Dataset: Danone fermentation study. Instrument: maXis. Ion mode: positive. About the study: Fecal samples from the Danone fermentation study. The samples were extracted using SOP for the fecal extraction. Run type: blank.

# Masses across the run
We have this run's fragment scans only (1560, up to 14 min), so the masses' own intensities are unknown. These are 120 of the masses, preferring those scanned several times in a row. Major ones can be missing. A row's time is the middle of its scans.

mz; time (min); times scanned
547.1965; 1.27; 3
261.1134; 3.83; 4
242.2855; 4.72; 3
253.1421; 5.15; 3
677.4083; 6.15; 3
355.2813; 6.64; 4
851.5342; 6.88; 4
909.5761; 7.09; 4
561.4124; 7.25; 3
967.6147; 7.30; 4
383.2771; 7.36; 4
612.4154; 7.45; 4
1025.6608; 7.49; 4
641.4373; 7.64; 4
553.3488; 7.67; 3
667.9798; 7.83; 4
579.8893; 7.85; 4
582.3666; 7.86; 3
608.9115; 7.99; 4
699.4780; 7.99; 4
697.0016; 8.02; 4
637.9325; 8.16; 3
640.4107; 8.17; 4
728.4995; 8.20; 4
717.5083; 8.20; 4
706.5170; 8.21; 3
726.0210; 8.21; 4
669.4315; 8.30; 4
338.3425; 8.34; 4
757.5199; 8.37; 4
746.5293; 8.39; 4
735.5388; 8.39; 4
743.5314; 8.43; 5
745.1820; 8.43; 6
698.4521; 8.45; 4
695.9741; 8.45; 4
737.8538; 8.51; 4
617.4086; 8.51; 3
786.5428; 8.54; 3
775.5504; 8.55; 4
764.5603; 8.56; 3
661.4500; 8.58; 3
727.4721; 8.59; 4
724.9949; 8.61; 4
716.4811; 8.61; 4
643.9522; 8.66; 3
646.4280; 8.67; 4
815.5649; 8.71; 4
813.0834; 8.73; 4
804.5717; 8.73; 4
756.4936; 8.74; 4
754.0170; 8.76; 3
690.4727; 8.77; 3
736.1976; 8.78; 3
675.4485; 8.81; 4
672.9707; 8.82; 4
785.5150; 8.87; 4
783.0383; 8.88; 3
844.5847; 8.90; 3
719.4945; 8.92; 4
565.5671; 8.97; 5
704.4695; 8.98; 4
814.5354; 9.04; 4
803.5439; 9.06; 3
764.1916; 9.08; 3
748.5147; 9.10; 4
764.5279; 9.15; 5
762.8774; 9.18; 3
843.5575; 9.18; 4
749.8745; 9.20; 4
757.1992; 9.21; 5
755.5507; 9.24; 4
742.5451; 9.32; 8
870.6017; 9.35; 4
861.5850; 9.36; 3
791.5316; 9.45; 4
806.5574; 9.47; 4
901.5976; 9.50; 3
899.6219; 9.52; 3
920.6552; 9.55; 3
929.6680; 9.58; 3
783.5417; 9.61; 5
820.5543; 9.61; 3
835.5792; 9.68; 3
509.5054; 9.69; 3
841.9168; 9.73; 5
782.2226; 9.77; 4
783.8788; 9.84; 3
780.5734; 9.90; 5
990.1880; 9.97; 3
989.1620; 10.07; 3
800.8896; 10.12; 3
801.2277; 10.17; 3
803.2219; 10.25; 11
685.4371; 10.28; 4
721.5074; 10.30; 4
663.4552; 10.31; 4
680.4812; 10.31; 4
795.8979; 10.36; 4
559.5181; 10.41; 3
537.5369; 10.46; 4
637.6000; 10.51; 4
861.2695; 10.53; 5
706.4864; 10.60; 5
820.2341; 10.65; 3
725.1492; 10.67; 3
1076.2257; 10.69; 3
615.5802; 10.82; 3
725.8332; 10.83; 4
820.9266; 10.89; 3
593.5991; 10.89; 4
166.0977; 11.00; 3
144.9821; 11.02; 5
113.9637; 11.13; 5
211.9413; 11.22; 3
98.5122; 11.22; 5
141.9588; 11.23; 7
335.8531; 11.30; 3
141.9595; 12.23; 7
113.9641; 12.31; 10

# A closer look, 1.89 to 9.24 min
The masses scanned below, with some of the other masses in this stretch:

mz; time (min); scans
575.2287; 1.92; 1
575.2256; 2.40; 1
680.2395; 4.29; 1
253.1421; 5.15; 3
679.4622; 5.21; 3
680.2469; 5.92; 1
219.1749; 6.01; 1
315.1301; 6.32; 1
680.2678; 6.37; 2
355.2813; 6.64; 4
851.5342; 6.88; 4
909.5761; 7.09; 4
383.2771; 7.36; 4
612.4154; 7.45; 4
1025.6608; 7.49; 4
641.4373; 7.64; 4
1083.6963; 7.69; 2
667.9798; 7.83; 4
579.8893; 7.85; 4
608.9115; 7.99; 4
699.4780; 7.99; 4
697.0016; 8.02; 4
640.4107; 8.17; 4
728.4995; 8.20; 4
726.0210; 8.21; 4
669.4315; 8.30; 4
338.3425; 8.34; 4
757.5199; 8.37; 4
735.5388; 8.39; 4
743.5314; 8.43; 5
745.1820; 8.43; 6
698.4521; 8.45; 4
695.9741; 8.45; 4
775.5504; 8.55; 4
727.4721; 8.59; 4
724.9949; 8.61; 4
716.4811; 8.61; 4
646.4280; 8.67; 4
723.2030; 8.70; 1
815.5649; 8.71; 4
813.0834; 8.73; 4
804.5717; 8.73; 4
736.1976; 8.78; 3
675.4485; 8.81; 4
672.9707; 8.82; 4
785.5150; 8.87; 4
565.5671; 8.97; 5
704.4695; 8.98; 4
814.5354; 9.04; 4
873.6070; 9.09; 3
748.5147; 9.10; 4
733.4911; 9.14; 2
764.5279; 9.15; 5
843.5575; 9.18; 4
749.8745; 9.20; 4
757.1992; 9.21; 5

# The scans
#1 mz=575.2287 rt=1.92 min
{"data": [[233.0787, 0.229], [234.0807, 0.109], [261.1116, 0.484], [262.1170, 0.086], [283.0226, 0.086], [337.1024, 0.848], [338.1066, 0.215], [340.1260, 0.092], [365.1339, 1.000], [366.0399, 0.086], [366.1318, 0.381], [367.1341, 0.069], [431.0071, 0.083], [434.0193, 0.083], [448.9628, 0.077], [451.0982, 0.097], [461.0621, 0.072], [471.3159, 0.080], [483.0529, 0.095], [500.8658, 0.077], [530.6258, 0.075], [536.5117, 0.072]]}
C31H36NaO9+; most likely C31H36O9 as [M+Na]+. No structure assigned.
Peak assignments: 233.0787 = C11H14NaO4+; 261.1116 = C15H17O4+; 337.1024 = C18H18NaO5+; 365.1339 = C20H22NaO5+; 366.1318 = C18H22O8+•; 451.0982 = C22H20NaO9+ loss of C9H16

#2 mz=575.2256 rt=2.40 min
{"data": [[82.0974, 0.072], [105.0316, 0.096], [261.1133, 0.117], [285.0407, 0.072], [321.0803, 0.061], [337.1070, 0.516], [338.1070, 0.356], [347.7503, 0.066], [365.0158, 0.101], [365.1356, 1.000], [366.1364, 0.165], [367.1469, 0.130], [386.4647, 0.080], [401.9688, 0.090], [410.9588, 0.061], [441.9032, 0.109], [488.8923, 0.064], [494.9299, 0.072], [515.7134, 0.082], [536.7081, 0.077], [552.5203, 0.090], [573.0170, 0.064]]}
Tentative composition C31H36NaO9+.
Peak assignments: 105.0316 = C5H6NaO+; 261.1133 = C15H17O4+; 337.1070 = C20H17O5+; 365.1356 = C20H22NaO5+

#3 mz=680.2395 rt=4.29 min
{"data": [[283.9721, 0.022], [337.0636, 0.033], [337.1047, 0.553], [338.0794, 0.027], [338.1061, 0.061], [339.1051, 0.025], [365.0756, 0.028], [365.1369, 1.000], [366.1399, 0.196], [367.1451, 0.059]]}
Formula candidates: C28H42NO18+, score 0.65. If right, neutral C28H38O18, [M+NH4]+. Under C28H42NO18+: assigned product ions: 365.1369 C22H21O5+, 337.1047 C20H17O5+.

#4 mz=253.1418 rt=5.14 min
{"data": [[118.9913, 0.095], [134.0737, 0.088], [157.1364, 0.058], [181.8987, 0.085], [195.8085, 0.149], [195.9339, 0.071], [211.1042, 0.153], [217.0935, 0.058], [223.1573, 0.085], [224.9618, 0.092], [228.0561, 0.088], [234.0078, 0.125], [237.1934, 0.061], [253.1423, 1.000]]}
Tentative composition C12H22NaO4+. This ion alone may not settle the call.

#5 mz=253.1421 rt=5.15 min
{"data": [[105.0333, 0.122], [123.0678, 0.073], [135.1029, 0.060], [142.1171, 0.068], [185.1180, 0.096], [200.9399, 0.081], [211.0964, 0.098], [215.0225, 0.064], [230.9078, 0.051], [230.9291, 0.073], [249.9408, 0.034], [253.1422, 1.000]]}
Tentative composition C12H22NaO4+. This ion alone may not settle the call.

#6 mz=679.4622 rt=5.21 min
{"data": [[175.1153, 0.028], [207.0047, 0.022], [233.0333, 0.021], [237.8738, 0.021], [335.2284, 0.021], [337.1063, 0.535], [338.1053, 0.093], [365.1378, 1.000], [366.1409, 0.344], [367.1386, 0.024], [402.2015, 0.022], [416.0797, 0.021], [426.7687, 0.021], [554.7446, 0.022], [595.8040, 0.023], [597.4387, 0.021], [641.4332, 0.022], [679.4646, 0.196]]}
Tentative composition C33H68NaO12+. This ion alone may not settle the call.

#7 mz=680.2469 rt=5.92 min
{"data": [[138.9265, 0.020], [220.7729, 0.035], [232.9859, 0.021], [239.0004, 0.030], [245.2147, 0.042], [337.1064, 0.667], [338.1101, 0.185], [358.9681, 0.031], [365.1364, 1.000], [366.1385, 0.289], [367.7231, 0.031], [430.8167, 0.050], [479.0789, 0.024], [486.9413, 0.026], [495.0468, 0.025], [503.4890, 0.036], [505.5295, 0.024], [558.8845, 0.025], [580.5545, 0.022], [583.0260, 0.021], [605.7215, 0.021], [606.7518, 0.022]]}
Formula candidates: C37H39NNaO10+, score 0.09.

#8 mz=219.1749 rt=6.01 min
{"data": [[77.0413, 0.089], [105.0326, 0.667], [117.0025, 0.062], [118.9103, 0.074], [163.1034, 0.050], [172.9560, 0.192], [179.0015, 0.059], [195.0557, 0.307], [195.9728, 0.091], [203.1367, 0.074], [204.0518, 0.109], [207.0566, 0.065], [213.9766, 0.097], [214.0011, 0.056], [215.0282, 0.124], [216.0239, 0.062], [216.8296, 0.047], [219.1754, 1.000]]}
Tentative composition C15H23O+. This scan alone may not settle the call.

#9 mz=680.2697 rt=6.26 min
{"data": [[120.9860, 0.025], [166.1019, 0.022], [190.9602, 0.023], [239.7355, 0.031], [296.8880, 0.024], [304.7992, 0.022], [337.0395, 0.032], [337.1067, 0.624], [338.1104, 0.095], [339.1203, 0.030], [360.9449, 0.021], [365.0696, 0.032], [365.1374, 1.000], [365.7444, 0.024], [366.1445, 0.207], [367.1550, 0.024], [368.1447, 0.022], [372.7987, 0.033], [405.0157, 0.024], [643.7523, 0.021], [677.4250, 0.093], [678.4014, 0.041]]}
Formula candidates: C36H42NO12+, score 0.36.

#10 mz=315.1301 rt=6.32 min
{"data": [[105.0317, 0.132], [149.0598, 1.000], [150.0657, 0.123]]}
Formula candidates: C12H19N4O6+, score 0.18.

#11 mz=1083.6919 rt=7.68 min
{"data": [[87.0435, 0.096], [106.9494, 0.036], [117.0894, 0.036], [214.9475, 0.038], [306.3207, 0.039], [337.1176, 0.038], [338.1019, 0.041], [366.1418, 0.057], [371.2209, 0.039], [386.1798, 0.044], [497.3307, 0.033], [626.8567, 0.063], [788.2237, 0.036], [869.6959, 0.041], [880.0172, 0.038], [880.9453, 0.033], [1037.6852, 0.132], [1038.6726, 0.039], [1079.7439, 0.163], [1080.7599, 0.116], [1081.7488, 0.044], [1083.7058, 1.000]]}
Mass differences fit CH3NO to 1038.6726, CH2O2 to 1037.6852. By mass alone: 87.0435 C4H7O2+.

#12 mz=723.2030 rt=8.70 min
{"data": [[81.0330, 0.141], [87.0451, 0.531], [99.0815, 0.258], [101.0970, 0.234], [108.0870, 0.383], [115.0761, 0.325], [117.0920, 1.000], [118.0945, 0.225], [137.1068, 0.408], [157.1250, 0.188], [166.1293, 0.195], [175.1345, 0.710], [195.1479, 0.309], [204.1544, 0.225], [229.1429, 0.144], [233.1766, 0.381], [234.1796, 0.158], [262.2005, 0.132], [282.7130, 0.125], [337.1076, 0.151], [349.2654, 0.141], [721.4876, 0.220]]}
By mass alone: 137.1068 C8H13N2+, 115.0761 C6H11O2+.

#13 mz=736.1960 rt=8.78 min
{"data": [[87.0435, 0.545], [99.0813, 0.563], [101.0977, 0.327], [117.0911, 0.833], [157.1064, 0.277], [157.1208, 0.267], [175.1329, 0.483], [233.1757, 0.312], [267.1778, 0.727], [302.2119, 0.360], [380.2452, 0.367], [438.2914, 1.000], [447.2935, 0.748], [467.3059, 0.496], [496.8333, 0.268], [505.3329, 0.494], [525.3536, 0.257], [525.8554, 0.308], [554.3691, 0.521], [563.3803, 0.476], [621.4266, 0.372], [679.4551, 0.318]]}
By mass alone: 117.0911 C6H13O2+, 87.0435 C4H7O2+.

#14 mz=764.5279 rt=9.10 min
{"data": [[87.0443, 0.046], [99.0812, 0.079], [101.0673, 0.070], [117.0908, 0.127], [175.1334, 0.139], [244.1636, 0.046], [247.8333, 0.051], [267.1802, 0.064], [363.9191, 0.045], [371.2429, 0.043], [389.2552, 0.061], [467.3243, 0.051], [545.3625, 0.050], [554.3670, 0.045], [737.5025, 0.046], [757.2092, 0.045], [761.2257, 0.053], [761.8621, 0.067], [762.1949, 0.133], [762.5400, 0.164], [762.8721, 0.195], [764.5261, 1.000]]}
By mass alone: 99.0812 C6H11O+, 87.0443 C4H7O2+.

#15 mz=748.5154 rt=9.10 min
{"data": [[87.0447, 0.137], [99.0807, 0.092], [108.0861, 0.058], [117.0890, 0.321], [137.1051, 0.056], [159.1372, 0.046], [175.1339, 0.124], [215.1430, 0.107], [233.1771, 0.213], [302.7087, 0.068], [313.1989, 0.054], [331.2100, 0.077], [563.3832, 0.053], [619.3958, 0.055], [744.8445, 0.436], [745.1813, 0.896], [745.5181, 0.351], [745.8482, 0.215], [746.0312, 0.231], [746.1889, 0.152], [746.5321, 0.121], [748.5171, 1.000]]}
By mass alone: 99.0807 C6H11O+, 87.0447 C4H7O2+.

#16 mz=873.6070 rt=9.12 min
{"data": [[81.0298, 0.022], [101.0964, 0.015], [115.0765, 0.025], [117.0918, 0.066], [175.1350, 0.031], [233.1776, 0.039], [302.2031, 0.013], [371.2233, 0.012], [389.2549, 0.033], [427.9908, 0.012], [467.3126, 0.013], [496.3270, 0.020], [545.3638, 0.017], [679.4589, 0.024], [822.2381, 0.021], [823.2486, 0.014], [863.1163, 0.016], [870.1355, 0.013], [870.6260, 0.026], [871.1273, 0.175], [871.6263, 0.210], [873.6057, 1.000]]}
By mass alone: 117.0918 C6H13O2+, 101.0964 C6H13O+.

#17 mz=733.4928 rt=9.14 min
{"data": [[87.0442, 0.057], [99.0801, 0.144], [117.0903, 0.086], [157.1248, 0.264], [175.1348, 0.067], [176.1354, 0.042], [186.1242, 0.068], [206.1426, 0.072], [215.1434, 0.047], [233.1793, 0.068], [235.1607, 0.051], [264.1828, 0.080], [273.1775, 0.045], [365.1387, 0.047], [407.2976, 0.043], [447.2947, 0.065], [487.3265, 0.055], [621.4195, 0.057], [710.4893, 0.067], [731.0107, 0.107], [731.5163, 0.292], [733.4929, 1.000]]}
By mass alone: 87.0442 C4H7O2+.

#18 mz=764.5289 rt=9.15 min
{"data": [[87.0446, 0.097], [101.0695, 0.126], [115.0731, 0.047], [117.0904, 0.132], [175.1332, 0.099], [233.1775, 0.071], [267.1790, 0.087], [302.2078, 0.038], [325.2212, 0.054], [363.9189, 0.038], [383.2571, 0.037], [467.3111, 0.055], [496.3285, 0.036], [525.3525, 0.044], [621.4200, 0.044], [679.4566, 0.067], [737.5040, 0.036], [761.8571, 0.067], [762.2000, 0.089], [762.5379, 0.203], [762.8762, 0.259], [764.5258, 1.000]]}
By mass alone: 87.0446 C4H7O2+.

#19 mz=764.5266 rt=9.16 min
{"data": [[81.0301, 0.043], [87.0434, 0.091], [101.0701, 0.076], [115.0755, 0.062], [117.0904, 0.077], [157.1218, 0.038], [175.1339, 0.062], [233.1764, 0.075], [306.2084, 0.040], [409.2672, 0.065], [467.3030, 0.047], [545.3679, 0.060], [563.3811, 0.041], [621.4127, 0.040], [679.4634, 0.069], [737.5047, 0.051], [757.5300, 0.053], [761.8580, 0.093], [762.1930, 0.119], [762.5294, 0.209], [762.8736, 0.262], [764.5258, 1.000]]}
Tentative composition C43H75NO8P+. This scan alone may not settle the call.

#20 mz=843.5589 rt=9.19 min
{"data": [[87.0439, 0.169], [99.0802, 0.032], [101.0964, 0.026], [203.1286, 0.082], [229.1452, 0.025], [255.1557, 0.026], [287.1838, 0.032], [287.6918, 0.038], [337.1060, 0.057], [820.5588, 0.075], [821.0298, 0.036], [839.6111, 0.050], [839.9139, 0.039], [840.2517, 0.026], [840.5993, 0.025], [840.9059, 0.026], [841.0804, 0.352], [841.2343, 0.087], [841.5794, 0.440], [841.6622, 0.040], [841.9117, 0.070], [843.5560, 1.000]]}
By mass alone: 101.0964 C6H13O+, 87.0439 C4H7O2+.

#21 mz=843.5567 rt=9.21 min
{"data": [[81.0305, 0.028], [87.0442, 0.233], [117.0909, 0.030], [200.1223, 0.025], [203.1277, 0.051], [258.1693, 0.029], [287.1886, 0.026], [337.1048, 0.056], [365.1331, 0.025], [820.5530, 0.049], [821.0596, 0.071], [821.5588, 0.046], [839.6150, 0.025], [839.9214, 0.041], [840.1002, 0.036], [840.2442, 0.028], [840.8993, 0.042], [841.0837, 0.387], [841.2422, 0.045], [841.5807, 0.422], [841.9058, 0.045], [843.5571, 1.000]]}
By mass alone: 117.0909 C6H13O2+, 87.0442 C4H7O2+.

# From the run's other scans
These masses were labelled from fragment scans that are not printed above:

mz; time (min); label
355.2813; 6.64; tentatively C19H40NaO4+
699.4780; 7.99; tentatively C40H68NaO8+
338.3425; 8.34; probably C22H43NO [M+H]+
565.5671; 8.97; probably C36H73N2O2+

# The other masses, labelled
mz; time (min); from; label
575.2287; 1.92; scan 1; probably C31H36O9 [M+Na]+
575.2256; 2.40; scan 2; tentatively C31H36NaO9+
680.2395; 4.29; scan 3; unknown
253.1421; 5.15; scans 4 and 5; tentatively C12H22NaO4+
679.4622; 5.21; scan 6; tentatively C33H68NaO12+
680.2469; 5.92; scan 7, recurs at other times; unknown (perhaps background, or a peak's tail)
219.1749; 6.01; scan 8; tentatively C15H23O+
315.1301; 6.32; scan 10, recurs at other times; unknown (perhaps background, or a peak's tail)
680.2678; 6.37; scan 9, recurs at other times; unknown (perhaps background, or a peak's tail)
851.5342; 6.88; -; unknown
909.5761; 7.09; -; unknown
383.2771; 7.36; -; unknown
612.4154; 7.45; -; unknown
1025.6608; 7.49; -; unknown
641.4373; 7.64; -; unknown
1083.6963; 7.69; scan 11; unknown
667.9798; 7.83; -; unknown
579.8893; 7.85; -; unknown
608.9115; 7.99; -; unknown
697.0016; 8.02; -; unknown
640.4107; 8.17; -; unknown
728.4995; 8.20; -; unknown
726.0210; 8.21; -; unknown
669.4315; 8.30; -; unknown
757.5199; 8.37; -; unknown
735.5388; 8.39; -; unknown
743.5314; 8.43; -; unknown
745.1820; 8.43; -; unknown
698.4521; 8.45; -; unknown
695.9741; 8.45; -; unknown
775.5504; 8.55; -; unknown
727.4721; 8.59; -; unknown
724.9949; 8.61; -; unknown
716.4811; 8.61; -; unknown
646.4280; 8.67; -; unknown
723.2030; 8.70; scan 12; unknown
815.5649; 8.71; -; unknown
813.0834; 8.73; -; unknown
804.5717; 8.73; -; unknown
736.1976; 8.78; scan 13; unknown
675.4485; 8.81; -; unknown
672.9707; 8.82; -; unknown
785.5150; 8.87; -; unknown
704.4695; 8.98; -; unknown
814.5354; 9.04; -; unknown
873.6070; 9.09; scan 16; unknown
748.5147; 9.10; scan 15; unknown
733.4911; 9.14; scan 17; unknown
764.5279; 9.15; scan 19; tentatively C43H75NO8P+
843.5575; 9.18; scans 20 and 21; unknown
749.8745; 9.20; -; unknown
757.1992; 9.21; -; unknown